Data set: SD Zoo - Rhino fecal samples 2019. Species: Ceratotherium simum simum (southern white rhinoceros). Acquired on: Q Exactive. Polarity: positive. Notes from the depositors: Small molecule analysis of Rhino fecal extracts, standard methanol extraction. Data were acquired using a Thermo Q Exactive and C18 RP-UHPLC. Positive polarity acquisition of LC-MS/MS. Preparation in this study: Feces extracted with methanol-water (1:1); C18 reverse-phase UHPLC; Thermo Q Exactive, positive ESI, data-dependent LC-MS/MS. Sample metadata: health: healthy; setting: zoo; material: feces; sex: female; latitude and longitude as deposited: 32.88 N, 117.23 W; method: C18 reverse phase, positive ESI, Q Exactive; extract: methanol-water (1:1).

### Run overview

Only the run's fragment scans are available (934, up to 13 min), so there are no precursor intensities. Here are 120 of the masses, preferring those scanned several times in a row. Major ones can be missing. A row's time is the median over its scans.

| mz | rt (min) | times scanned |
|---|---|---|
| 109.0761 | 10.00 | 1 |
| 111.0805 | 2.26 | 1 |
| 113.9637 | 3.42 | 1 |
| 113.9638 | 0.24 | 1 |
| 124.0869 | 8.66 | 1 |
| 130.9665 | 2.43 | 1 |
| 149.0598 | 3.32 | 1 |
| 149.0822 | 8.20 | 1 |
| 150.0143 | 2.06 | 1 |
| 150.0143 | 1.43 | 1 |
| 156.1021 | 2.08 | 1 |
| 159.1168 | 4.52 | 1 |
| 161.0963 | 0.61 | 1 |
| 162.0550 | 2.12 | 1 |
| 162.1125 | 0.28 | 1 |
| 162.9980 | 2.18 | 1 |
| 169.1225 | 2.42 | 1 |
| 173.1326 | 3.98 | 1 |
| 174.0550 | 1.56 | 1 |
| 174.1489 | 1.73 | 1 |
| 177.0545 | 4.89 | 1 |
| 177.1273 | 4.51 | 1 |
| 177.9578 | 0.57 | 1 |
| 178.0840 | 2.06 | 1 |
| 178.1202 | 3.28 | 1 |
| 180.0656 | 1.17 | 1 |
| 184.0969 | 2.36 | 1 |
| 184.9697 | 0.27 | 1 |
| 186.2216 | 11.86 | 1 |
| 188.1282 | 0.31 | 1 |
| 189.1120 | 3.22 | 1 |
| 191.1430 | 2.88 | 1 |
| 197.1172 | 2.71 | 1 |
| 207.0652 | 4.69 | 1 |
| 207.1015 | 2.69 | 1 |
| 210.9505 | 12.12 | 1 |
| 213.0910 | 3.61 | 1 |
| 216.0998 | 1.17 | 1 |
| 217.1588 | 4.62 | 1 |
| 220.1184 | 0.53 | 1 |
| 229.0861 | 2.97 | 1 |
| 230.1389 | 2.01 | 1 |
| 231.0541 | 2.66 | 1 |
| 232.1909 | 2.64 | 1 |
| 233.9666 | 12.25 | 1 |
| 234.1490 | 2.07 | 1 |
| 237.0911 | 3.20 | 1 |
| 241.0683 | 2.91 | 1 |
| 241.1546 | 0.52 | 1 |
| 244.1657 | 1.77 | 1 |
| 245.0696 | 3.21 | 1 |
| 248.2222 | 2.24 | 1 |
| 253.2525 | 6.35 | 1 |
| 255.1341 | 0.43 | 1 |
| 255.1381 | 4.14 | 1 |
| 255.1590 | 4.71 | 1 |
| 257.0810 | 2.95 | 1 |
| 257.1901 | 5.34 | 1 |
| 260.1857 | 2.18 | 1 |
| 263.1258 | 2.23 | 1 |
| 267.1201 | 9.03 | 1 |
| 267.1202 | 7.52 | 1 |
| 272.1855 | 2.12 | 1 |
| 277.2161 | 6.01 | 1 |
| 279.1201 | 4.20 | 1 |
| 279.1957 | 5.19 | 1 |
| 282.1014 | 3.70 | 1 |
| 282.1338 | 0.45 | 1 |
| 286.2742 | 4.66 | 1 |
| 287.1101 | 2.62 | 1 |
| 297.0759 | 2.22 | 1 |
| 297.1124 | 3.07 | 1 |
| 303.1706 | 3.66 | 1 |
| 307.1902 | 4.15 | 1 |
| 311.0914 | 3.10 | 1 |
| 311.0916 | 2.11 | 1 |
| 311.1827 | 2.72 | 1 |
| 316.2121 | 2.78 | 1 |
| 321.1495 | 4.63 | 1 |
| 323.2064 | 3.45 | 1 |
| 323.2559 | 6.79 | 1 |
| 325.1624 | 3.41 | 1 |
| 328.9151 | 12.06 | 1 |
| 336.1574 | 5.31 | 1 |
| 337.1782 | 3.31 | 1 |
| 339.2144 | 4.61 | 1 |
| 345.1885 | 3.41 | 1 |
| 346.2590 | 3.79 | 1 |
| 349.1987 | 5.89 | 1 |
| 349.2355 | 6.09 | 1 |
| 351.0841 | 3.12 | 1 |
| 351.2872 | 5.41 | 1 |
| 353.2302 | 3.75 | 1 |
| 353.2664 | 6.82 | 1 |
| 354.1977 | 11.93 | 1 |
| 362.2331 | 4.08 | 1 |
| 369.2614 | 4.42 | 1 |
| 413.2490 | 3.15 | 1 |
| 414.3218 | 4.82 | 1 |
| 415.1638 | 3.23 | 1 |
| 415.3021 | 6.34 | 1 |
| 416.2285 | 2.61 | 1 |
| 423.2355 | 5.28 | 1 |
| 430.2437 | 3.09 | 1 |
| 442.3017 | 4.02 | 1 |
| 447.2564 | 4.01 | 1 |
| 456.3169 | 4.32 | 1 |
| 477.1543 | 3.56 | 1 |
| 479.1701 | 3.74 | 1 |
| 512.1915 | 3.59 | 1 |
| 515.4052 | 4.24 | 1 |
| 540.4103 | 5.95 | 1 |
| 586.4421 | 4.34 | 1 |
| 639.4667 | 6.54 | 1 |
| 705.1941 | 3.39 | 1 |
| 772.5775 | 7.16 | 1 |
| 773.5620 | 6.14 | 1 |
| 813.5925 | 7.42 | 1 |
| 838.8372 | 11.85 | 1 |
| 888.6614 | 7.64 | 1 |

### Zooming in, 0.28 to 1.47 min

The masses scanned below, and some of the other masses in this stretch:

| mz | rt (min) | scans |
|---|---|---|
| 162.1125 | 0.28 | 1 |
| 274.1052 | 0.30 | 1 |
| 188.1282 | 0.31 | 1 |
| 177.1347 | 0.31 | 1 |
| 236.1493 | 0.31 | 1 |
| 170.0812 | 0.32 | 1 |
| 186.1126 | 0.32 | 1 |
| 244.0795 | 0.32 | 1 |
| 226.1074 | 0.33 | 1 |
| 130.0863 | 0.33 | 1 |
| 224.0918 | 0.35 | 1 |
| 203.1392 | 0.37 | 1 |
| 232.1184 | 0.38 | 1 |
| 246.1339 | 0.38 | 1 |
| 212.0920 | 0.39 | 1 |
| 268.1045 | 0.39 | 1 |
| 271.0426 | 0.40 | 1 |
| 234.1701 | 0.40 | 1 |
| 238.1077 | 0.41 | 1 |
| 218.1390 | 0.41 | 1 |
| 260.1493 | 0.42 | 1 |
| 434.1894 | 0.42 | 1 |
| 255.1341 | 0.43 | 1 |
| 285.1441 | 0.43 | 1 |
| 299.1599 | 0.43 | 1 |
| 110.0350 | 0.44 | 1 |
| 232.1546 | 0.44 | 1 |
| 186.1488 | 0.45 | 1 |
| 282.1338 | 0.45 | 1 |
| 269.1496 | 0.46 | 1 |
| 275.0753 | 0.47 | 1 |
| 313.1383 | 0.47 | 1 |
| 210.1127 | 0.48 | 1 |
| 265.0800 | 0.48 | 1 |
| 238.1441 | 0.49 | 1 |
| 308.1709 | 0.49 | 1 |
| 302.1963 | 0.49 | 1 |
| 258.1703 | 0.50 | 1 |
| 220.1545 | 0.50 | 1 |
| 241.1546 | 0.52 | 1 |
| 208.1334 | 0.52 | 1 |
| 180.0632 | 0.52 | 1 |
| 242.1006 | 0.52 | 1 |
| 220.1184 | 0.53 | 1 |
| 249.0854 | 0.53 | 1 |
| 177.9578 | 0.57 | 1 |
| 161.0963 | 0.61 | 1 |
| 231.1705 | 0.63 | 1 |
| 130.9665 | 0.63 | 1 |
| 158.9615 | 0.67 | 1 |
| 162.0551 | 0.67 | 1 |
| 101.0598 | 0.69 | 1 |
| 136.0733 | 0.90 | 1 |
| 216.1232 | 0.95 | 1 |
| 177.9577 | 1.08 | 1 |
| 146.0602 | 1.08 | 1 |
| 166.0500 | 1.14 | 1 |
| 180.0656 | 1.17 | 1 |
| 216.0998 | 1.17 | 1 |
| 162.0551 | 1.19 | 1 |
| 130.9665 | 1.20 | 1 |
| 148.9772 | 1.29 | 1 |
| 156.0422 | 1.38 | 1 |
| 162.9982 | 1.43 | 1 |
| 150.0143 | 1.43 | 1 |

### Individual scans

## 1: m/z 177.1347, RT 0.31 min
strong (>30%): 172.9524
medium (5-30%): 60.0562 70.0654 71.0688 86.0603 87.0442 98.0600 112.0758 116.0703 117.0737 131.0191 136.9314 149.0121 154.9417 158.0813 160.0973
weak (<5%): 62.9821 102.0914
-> Tentative composition C6H17N4O2+. Another ion of the same compound would help confirm this. Much of the strong signal is not assigned to this ion.

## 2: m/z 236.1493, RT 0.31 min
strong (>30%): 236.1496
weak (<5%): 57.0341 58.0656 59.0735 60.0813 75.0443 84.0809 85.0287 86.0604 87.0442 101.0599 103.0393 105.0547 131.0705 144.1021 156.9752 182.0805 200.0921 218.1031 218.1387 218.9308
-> Ion formula C10H22NO5+; adduct and structure open. Estimated probability 0.99. Class: Carboxylic acids and derivatives.
Annotated peaks: m/z 57.0341 C3H5O+ | m/z 58.0656 C3H8N+ | m/z 60.0813 C3H10N+ | m/z 75.0443 C3H7O2+ | m/z 84.0809 C5H10N+ | m/z 85.0287 C4H5O2+ | m/z 86.0604 C4H8NO+ | m/z 87.0442 C4H7O2+ | m/z 101.0599 C5H9O2+ | m/z 103.0393 C4H7O3+ | m/z 105.0547 C4H9O3+ | m/z 131.0705 C6H11O3+ | m/z 144.1021 C7H14NO2+ | m/z 218.1387 C10H20NO4+ | m/z 236.1496 precursor

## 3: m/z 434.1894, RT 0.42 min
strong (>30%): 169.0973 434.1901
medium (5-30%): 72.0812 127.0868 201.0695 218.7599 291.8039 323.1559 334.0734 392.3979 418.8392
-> Tentative composition C17H32N5O4S2+. Estimated probability 0.64.
Annotated peaks: m/z 72.0812 C4H10N+ | m/z 127.0868 C6H11N2O+ | m/z 169.0973 C8H13N2O2+ | m/z 434.1901 precursor

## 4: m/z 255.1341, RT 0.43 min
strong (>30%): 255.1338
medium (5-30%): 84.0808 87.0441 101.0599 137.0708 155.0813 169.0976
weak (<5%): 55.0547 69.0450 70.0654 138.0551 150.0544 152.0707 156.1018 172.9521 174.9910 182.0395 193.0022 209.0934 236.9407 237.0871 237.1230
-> Ion formula C12H19N2O4+; adduct and structure open. This scan alone may not settle the call. Estimated probability 0.95.
Annotated peaks: m/z 55.0547 C4H7+ | m/z 69.0450 C3H5N2+ | m/z 70.0654 C4H8N+ | m/z 84.0808 C5H10N+ | m/z 87.0441 C4H7O2+ | m/z 101.0599 C5H9O2+ | m/z 137.0708 C7H9N2O+ | m/z 138.0551 C7H8NO2+ | m/z 150.0544 C8H8NO2+ | m/z 152.0707 C8H10NO2+ | m/z 155.0813 C7H11N2O2+ | m/z 156.1018 C8H14NO2+ | m/z 169.0976 C8H13N2O2+ | m/z 237.1230 C12H17N2O3+ | m/z 255.1338 precursor

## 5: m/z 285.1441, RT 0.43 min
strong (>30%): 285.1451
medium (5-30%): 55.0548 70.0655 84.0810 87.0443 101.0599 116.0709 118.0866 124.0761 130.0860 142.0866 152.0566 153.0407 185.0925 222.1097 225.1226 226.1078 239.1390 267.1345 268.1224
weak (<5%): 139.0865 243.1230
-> Tentative composition C13H21N2O5+. Estimated probability 0.77. Class: Carboxylic acids and derivatives. This scan alone may not settle the call.
Annotated peaks: m/z 55.0548 C4H7+ | m/z 70.0655 C4H8N+ | m/z 84.0810 C5H10N+ | m/z 87.0443 C4H7O2+ | m/z 101.0599 C5H9O2+ | m/z 116.0709 C5H10NO2+ | m/z 118.0866 C5H12NO2+ | m/z 124.0761 C7H10NO+ | m/z 130.0860 C6H12NO2+ | m/z 139.0865 C7H11N2O+ | m/z 142.0866 C7H12NO2+ | m/z 185.0925 C8H13N2O3+ | m/z 225.1226 C11H17N2O3+ | m/z 226.1078 C11H16NO4+ | m/z 239.1390 C12H19N2O3+ | m/z 243.1230 C12H19O5+ | m/z 267.1345 C13H19N2O4+ | m/z 285.1451 precursor

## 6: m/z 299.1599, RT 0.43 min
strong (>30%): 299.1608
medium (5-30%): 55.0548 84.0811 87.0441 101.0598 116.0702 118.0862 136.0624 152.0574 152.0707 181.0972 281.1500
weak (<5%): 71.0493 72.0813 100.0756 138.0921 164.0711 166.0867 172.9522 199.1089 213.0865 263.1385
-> Tentative composition C14H23N2O5+. Estimated probability 0.82.
Annotated peaks: m/z 55.0548 C4H7+ | m/z 71.0493 C4H7O+ | m/z 72.0813 C4H10N+ | m/z 84.0811 C5H10N+ | m/z 87.0441 C4H7O2+ | m/z 100.0756 C5H10NO+ | m/z 101.0598 C5H9O2+ | m/z 116.0702 C5H10NO2+ | m/z 118.0862 C5H12NO2+ | m/z 136.0624 C7H8N2O+• | m/z 138.0921 C8H12NO+ | m/z 152.0574 C7H8N2O2+• | m/z 152.0707 C8H10NO2+ | m/z 164.0711 C9H10NO2+ | m/z 166.0867 C9H12NO2+ | m/z 181.0972 C9H13N2O2+ | m/z 213.0865 C9H13N2O4+ | m/z 263.1385 C14H19N2O3+ | m/z 281.1500 C14H21N2O4+ | m/z 299.1608 precursor

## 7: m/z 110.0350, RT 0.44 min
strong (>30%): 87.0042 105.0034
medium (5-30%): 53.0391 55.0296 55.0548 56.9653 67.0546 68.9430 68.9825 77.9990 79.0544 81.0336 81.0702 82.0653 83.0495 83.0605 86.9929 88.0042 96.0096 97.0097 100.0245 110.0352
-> Ion formula C4H4N3O+; adduct and structure open. Possibly formed in the source. Much of the strong signal is not assigned to this ion.

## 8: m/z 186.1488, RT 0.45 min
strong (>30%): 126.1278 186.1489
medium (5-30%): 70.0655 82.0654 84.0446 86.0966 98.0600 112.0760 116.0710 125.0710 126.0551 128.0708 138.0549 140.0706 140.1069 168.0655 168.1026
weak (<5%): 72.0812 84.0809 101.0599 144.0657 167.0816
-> Likely formula C10H19NO2 ([M+H]+, ion C10H20NO2+). Estimated probability 0.80.
Ranked candidates for C10H19NO2 [M+H]+: 0.10 methyl 2-methyl-2-piperidin-1-ylpropanoate, COC(=O)C(C)(C)N1CCCCC1 | 0.90 something else
Annotated peaks: m/z 70.0655 C4H8N+ | m/z 72.0812 C4H10N+ | m/z 82.0654 C5H8N+ | m/z 84.0446 C4H6NO+ | m/z 84.0809 C5H10N+ | m/z 86.0966 C5H12N+ | m/z 98.0600 C5H8NO+ | m/z 101.0599 C5H9O2+ | m/z 112.0760 C6H10NO+ | m/z 116.0710 C5H10NO2+ | m/z 126.1278 C8H16N+ | m/z 128.0708 C6H10NO2+ | m/z 140.1069 C8H14NO+ | m/z 186.1489 precursor

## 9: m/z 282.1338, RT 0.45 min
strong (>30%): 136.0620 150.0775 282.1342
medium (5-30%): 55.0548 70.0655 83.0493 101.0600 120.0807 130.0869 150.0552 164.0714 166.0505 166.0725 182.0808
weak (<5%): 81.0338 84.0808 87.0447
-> Tentative composition C14H20NO5+. Another ion of the same compound would help confirm this.

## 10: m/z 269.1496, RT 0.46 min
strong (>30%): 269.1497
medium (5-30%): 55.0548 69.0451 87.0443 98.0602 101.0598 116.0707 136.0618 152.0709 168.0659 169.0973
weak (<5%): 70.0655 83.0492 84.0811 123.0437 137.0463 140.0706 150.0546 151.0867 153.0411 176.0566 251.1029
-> Tentative composition C13H21N2O4+. This scan alone may not settle the call. Estimated probability 0.79.
Annotated peaks: m/z 55.0548 C4H7+ | m/z 69.0451 C3H5N2+ | m/z 70.0655 C4H8N+ | m/z 83.0492 C5H7O+ | m/z 84.0811 C5H10N+ | m/z 87.0443 C4H7O2+ | m/z 98.0602 C5H8NO+ | m/z 101.0598 C5H9O2+ | m/z 116.0707 C5H10NO2+ | m/z 123.0437 C7H7O2+ | m/z 140.0706 C7H10NO2+ | m/z 150.0546 C8H8NO2+ | m/z 151.0867 C8H11N2O+ | m/z 152.0709 C8H10NO2+ | m/z 168.0659 C8H10NO3+ | m/z 169.0973 C8H13N2O2+ | m/z 269.1497 precursor

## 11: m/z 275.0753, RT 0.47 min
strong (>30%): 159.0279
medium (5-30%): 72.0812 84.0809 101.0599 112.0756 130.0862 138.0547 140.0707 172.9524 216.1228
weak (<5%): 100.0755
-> Tentatively Deoxyinosine, O=c1[nH]cnc2c1ncn2C1CC(O)C(CO)O1 or a related isomer (C10H12N4O4, [M+Na]+). Estimated probability 0.61. Class: Purine nucleosides.
Ranked candidates for C10H12N4O4 [M+Na]+: 0.47 Deoxyinosine, O=c1[nH]cnc2c1ncn2C1CC(O)C(CO)O1 | 0.53 something else
Annotated peaks: m/z 72.0812 C4H10N+ | m/z 84.0809 C5H10N+ | m/z 100.0755 C5H10NO+ | m/z 101.0599 C5H9O2+ | m/z 112.0756 C6H10NO+ | m/z 138.0547 C7H8NO2+ | m/z 140.0707 C7H10NO2+ | m/z 159.0279 C5H4N4NaO+

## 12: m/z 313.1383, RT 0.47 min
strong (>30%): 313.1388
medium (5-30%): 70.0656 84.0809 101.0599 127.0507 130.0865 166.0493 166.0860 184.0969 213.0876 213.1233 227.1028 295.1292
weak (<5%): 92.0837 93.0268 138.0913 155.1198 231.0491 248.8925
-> Tentative composition C14H21N2O6+. This scan alone may not settle the call. Estimated probability 0.66.
Ranked candidates for C14H20N2O6 [M+H]+: 0.10 CC(C)(C)OC(=O)N1CCCC1C(=O)ON1C(=O)CCC1=O | 0.90 something else
Annotated peaks: m/z 70.0656 C4H8N+ | m/z 84.0809 C5H10N+ | m/z 101.0599 C5H9O2+ | m/z 127.0507 C5H7N2O2+ | m/z 130.0865 C6H12NO2+ | m/z 138.0913 C8H12NO+ | m/z 166.0493 C8H8NO3+ | m/z 166.0860 C9H12NO2+ | m/z 184.0969 C9H14NO3+ | m/z 213.0876 C9H13N2O4+ | m/z 213.1233 C10H17N2O3+ | m/z 227.1028 C10H15N2O4+ | m/z 295.1292 C14H19N2O5+ | m/z 313.1388 precursor

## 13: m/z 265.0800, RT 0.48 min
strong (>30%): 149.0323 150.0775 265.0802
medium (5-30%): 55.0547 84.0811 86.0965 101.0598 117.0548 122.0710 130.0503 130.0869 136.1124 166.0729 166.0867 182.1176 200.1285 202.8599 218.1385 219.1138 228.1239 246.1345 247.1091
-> Ion formula C10H14N2NaO5+; adduct and structure open. Estimated probability 0.98. Class: Pyrimidine nucleosides.
Annotated peaks: m/z 55.0547 C4H7+ | m/z 84.0811 C5H10N+ | m/z 86.0965 C5H12N+ | m/z 101.0598 C5H9O2+ | m/z 117.0548 C5H9O3+ | m/z 130.0503 C5H8NO3+ | m/z 130.0869 C6H12NO2+ | m/z 149.0323 C5H6N2NaO2+ | m/z 166.0729 C8H10N2O2+• | m/z 166.0867 C9H12NO2+ | m/z 265.0802 precursor

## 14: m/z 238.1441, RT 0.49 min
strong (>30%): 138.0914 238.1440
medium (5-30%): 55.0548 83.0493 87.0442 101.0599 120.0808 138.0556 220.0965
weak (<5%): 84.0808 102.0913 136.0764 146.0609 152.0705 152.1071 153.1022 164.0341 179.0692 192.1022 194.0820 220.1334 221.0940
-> Likely formula C13H19NO3 ([M+H]+, ion C13H20NO3+). Estimated probability 0.70.
Ranked candidates for C13H19NO3 [M+H]+: 0.38 7-Angelylretronecine, CC=C(C)C(=O)OC1CCN2CC=C(CO)C12 | 0.07 CC=C(C)C(=O)OCC1=CCN2CCC(O)C12 | 0.06 CC=C(C)C(=O)OCC1=CCN2CC(O)CC12 | 0.05 CC=C(C)C(=O)OC1CC2C(CO)=CCN2C1 | 0.44 something else
Annotated peaks: m/z 55.0548 C4H7+ | m/z 83.0493 C5H7O+ | m/z 84.0808 C5H10N+ | m/z 87.0442 C4H7O2+ | m/z 101.0599 C5H9O2+ | m/z 102.0913 C5H12NO+ | m/z 120.0808 C8H10N+ | m/z 136.0764 C8H10NO+ | m/z 138.0556 C7H8NO2+ | m/z 138.0914 C8H12NO+ | m/z 152.0705 C8H10NO2+ | m/z 152.1071 C9H14NO+ | m/z 192.1022 C11H14NO2+ | m/z 194.0820 C10H12NO3+ | m/z 220.1334 C13H18NO2+ | m/z 238.1440 precursor

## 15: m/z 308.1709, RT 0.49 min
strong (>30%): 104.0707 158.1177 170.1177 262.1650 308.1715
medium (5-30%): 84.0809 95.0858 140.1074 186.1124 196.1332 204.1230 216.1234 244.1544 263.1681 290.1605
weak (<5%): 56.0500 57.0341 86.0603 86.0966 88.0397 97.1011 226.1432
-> Likely formula C13H25NO7 ([M+H]+, ion C13H26NO7+). Estimated probability 0.98.
Ranked candidates for C13H25NO7 [M+H]+: 0.22 O=C(O)CCCCCCC(NCC(O)C(O)CO)C(=O)O (in silico) | 0.78 something else
Annotated peaks: m/z 56.0500 C3H6N+ | m/z 57.0341 C3H5O+ | m/z 84.0809 C5H10N+ | m/z 86.0603 C4H8NO+ | m/z 86.0966 C5H12N+ | m/z 88.0397 C3H6NO2+ | m/z 95.0858 C7H11+ | m/z 97.1011 C7H13+ | m/z 104.0707 C4H10NO2+ | m/z 140.1074 C8H14NO+ | m/z 158.1177 C8H16NO2+ | m/z 170.1177 C9H16NO2+ | m/z 186.1124 C9H16NO3+ | m/z 196.1332 C11H18NO2+ | m/z 204.1230 C9H18NO4+ | m/z 216.1234 C10H18NO4+ | m/z 226.1432 C12H20NO3+ | m/z 244.1544 C12H22NO4+ | m/z 262.1650 C12H24NO5+ | m/z 290.1605 C13H24NO6+ | m/z 308.1715 precursor

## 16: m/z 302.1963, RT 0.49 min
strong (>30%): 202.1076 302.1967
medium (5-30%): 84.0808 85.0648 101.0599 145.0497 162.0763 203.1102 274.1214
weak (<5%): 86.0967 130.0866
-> [M+H]+ of C15H27NO5, probably CC1(C)CC(O)CC(C)(C)N1CCOC(=O)CCC(=O)O. Estimated probability 0.71.
Ranked candidates for C15H27NO5 [M+H]+: 0.71 CC1(C)CC(O)CC(C)(C)N1CCOC(=O)CCC(=O)O | 0.29 something else
Annotated peaks: m/z 84.0808 C5H10N+ tetrahydropyridinium (piperidine type) | m/z 85.0648 C5H9O+ | m/z 86.0967 C5H12N+ | m/z 101.0599 C5H9O2+ | m/z 130.0866 C6H12NO2+ | m/z 145.0497 C6H9O4+ | m/z 162.0763 C6H12NO4+ | m/z 202.1076 C9H16NO4+ | m/z 302.1967 precursor

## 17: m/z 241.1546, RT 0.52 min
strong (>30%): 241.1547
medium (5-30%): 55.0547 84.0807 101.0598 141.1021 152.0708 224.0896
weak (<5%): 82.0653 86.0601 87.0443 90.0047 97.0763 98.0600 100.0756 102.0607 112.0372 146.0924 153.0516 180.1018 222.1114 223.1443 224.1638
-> Ion formula C12H21N2O3+; adduct and structure open. Estimated probability 0.93.
Annotated peaks: m/z 55.0547 C4H7+ | m/z 82.0653 C5H8N+ | m/z 84.0807 C5H10N+ | m/z 86.0601 C4H8NO+ | m/z 87.0443 C4H7O2+ | m/z 97.0763 C5H9N2+ | m/z 98.0600 C5H8NO+ | m/z 100.0756 C5H10NO+ | m/z 101.0598 C5H9O2+ | m/z 141.1021 C7H13N2O+ | m/z 152.0708 C8H10NO2+ | m/z 180.1018 C10H14NO2+ | m/z 223.1443 C12H19N2O2+ | m/z 241.1547 precursor

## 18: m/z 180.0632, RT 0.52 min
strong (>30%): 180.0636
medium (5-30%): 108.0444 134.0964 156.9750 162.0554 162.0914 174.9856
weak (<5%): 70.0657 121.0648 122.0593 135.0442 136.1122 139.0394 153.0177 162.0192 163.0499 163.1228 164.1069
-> Ion formula C7H11NNaO3+; adduct and structure open. Another ion of the same compound would help confirm this.

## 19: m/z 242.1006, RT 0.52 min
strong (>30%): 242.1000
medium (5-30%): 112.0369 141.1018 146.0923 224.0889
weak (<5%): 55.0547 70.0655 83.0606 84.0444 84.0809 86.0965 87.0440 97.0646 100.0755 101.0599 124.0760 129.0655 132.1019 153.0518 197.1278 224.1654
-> [M+Na]+ of C9H17NO5; best candidate, uncertain: pantothenic acid, CC(C)(CO)C(O)C(=O)NCCC(=O)O. Estimated probability 0.59.
Ranked candidates for C9H17NO5 [M+Na]+: 0.59 pantothenic acid, CC(C)(CO)C(O)C(=O)NCCC(=O)O | 0.41 something else
Annotated peaks: m/z 55.0547 C4H7+ | m/z 70.0655 C4H8N+ | m/z 84.0444 C4H6NO+ | m/z 84.0809 C5H10N+ | m/z 86.0965 C5H12N+ | m/z 87.0440 C4H7O2+ | m/z 97.0646 C6H9O+ | m/z 100.0755 C5H10NO+ | m/z 101.0599 C5H9O2+ | m/z 112.0369 C3H7NNaO2+ | m/z 124.0760 C7H10NO+ | m/z 132.1019 C6H14NO2+ | m/z 153.0518 C6H10NaO3+ | m/z 224.0889 C9H15NNaO4+ | m/z 242.1000 precursor

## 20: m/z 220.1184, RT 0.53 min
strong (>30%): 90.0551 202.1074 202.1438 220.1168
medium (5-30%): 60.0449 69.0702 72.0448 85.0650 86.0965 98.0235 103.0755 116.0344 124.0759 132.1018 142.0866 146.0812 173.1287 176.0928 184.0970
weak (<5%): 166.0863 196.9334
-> Elutes with scan 19, and the two masses fit one molecule, C9H17NO5, as [M+Na]+ there and [M+H]+ here. [M+H]+ of C9H17NO5, probably pantothenic acid, CC(C)(CO)C(O)C(=O)NCCC(=O)O. Estimated probability 0.83.
Ranked candidates for C9H17NO5 [M+H]+: 0.83 pantothenic acid, CC(C)(CO)C(O)C(=O)NCCC(=O)O | 0.17 something else
Annotated peaks: m/z 60.0449 C2H6NO+ | m/z 69.0702 C5H9+ | m/z 72.0448 C3H6NO+ | m/z 85.0650 C5H9O+ | m/z 86.0965 C5H12N+ | m/z 90.0551 C3H8NO2+ | m/z 98.0235 C4H4NO2+ | m/z 103.0755 C5H11O2+ | m/z 116.0344 C4H6NO3+ | m/z 124.0759 C7H10NO+ | m/z 132.1018 C6H14NO2+ | m/z 142.0866 C7H12NO2+ | m/z 146.0812 C6H12NO3+ | m/z 166.0863 C9H12NO2+ | m/z 184.0970 C9H14NO3+ | m/z 202.1074 C9H16NO4+ | m/z 220.1168 precursor

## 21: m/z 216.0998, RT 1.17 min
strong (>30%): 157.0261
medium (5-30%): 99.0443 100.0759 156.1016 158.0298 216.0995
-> Tentative composition C11H15NNaO2+. Estimated probability 0.82.
Annotated peaks: m/z 99.0443 C5H7O2+ | m/z 100.0759 C5H10NO+ | m/z 156.1016 C8H14NO2+ | m/z 157.0261 C8H6NaO2+ | m/z 216.0995 precursor

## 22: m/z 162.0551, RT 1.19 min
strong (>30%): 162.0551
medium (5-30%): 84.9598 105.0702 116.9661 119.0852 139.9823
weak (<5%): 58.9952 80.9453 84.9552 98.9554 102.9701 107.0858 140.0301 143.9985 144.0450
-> Tentative composition C9H8NO2+. This scan alone may not settle the call.

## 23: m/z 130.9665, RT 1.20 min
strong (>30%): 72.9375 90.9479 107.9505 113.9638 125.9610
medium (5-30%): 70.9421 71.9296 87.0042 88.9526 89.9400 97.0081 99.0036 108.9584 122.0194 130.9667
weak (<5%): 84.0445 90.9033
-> Reads as iron adduct ion (FeC2H5NO2+). Estimated probability 0.97.

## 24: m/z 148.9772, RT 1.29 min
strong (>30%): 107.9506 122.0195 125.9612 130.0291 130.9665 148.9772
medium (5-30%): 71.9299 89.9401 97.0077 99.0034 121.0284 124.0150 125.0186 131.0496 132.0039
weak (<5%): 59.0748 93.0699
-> Reads as inorganic or metal-containing ion. Estimated probability 0.80.

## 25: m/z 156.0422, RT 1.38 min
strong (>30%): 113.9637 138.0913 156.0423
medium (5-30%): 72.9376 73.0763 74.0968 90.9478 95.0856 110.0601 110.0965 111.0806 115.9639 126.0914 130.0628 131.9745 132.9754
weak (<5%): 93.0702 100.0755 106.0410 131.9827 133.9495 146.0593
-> Tentative composition C8H7NNaO+. Another ion of the same compound would help confirm this. Much of the strong signal is not assigned to this ion.

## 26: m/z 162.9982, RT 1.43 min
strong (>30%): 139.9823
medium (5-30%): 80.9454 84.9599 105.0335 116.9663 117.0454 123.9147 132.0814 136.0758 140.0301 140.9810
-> Reads as inorganic or metal-containing ion. Estimated probability 0.80.

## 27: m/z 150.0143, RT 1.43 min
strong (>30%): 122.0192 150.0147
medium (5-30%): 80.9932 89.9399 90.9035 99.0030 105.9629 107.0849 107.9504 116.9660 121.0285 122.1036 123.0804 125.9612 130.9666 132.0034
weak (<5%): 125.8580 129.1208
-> Mass differences fit H2O to 132.0034, CO to 122.0192.

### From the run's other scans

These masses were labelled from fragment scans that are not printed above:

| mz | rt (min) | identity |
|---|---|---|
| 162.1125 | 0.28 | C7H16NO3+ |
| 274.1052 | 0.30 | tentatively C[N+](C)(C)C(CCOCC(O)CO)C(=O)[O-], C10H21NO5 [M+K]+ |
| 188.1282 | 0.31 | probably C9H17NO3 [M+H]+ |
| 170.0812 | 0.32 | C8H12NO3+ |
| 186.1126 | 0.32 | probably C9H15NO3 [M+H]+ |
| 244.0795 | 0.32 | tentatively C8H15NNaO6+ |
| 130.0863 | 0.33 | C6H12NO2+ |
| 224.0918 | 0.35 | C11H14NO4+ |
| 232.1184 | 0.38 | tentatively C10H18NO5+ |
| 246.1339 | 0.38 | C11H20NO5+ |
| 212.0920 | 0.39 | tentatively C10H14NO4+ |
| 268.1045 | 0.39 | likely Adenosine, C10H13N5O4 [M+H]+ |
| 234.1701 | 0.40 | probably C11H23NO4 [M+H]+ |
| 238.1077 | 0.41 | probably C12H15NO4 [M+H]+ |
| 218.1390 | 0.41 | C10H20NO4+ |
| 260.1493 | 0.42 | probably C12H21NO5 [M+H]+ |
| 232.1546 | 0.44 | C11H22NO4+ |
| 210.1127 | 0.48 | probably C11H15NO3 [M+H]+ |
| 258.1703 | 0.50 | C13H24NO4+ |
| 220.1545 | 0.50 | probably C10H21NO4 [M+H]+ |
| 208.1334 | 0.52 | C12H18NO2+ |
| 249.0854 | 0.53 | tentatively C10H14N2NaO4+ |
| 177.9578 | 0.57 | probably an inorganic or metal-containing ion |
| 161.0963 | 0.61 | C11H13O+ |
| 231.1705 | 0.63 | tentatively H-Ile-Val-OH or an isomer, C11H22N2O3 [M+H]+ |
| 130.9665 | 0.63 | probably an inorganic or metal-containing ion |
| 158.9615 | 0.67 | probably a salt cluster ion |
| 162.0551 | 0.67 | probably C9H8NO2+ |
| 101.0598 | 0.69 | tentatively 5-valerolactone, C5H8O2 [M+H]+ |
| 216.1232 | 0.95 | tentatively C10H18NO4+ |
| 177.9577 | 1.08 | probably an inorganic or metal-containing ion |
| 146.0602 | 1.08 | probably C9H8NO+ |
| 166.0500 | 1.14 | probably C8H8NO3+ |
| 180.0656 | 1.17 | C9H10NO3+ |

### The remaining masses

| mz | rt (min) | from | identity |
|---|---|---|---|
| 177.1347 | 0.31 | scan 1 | tentatively C6H17N4O2+ (the spectrum may be mixed) |
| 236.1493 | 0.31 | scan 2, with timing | probably [M+H]+ of the molecule that gives 274.1052 (tentatively C[N+](C)(C)C(CCOCC(O)CO)C(=O)[O-]) |
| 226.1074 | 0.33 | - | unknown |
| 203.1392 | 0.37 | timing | probably [M+NH4]+ of the molecule that gives 186.1126 (C9H15NO3) |
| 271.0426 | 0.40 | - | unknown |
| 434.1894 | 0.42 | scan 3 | tentatively C17H32N5O4S2+ |
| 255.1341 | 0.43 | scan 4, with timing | probably [M+NH4]+ of the molecule that gives 238.1077 (C12H15NO4) |
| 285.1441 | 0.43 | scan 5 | tentatively C13H21N2O5+ |
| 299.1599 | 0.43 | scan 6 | tentatively C14H23N2O5+ |
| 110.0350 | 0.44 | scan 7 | probably C4H4N3O+ (the spectrum may be mixed) |
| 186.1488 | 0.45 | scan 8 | probably C10H19NO2 [M+H]+ |
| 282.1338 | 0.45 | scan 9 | tentatively C14H20NO5+ |
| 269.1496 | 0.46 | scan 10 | tentatively C13H21N2O4+ |
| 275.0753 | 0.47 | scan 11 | tentatively Deoxyinosine or an isomer, C10H12N4O4 [M+Na]+ |
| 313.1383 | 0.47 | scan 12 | tentatively C14H21N2O6+ |
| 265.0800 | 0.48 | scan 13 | C10H14N2NaO5+ |
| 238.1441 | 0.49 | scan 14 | probably C13H19NO3 [M+H]+ |
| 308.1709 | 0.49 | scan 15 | probably C13H25NO7 [M+H]+ |
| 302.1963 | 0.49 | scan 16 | likely CC1(C)CC(O)CC(C)(C)N1CCOC(=O)CCC(=O)O, C15H27NO5 [M+H]+, usually a lab contaminant |
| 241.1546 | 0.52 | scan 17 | C12H21N2O3+ |
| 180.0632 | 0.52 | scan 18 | probably C7H11NNaO3+ |
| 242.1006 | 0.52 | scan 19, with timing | probably [M+Na]+ of the molecule that gives 220.1184 (likely pantothenic acid) |
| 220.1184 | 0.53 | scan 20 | likely pantothenic acid, C9H17NO5 [M+H]+ |
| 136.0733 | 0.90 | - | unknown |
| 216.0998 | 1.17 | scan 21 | tentatively C11H15NNaO2+ |
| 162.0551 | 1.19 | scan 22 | tentatively C9H8NO2+ |
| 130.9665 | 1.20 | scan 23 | probably an iron adduct ion |
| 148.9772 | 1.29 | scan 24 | probably an inorganic or metal-containing ion |
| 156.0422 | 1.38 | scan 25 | tentatively C8H7NNaO+ (the spectrum may be mixed) |
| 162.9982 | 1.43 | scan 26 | probably an inorganic or metal-containing ion |
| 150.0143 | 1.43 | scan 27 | unknown |

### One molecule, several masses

- At 0.30 min, 2 masses probably come from one molecule, tentatively C[N+](C)(C)C(CCOCC(O)CO)C(=O)[O-] (C10H21NO5): 274.1052 [M+K]+ and 236.1493 [M+H]+.
- At 0.32 min, 2 masses probably come from one molecule, C9H15NO3: 186.1126 [M+H]+ and 203.1392 [M+NH4]+.
- At 0.41 min, 2 masses probably come from one molecule, C12H15NO4: 238.1077 [M+H]+ and 255.1341 [M+NH4]+.
- At 0.53 min, 2 masses probably come from one molecule, likely pantothenic acid (C9H17NO5): 220.1184 [M+H]+ and 242.1006 [M+Na]+.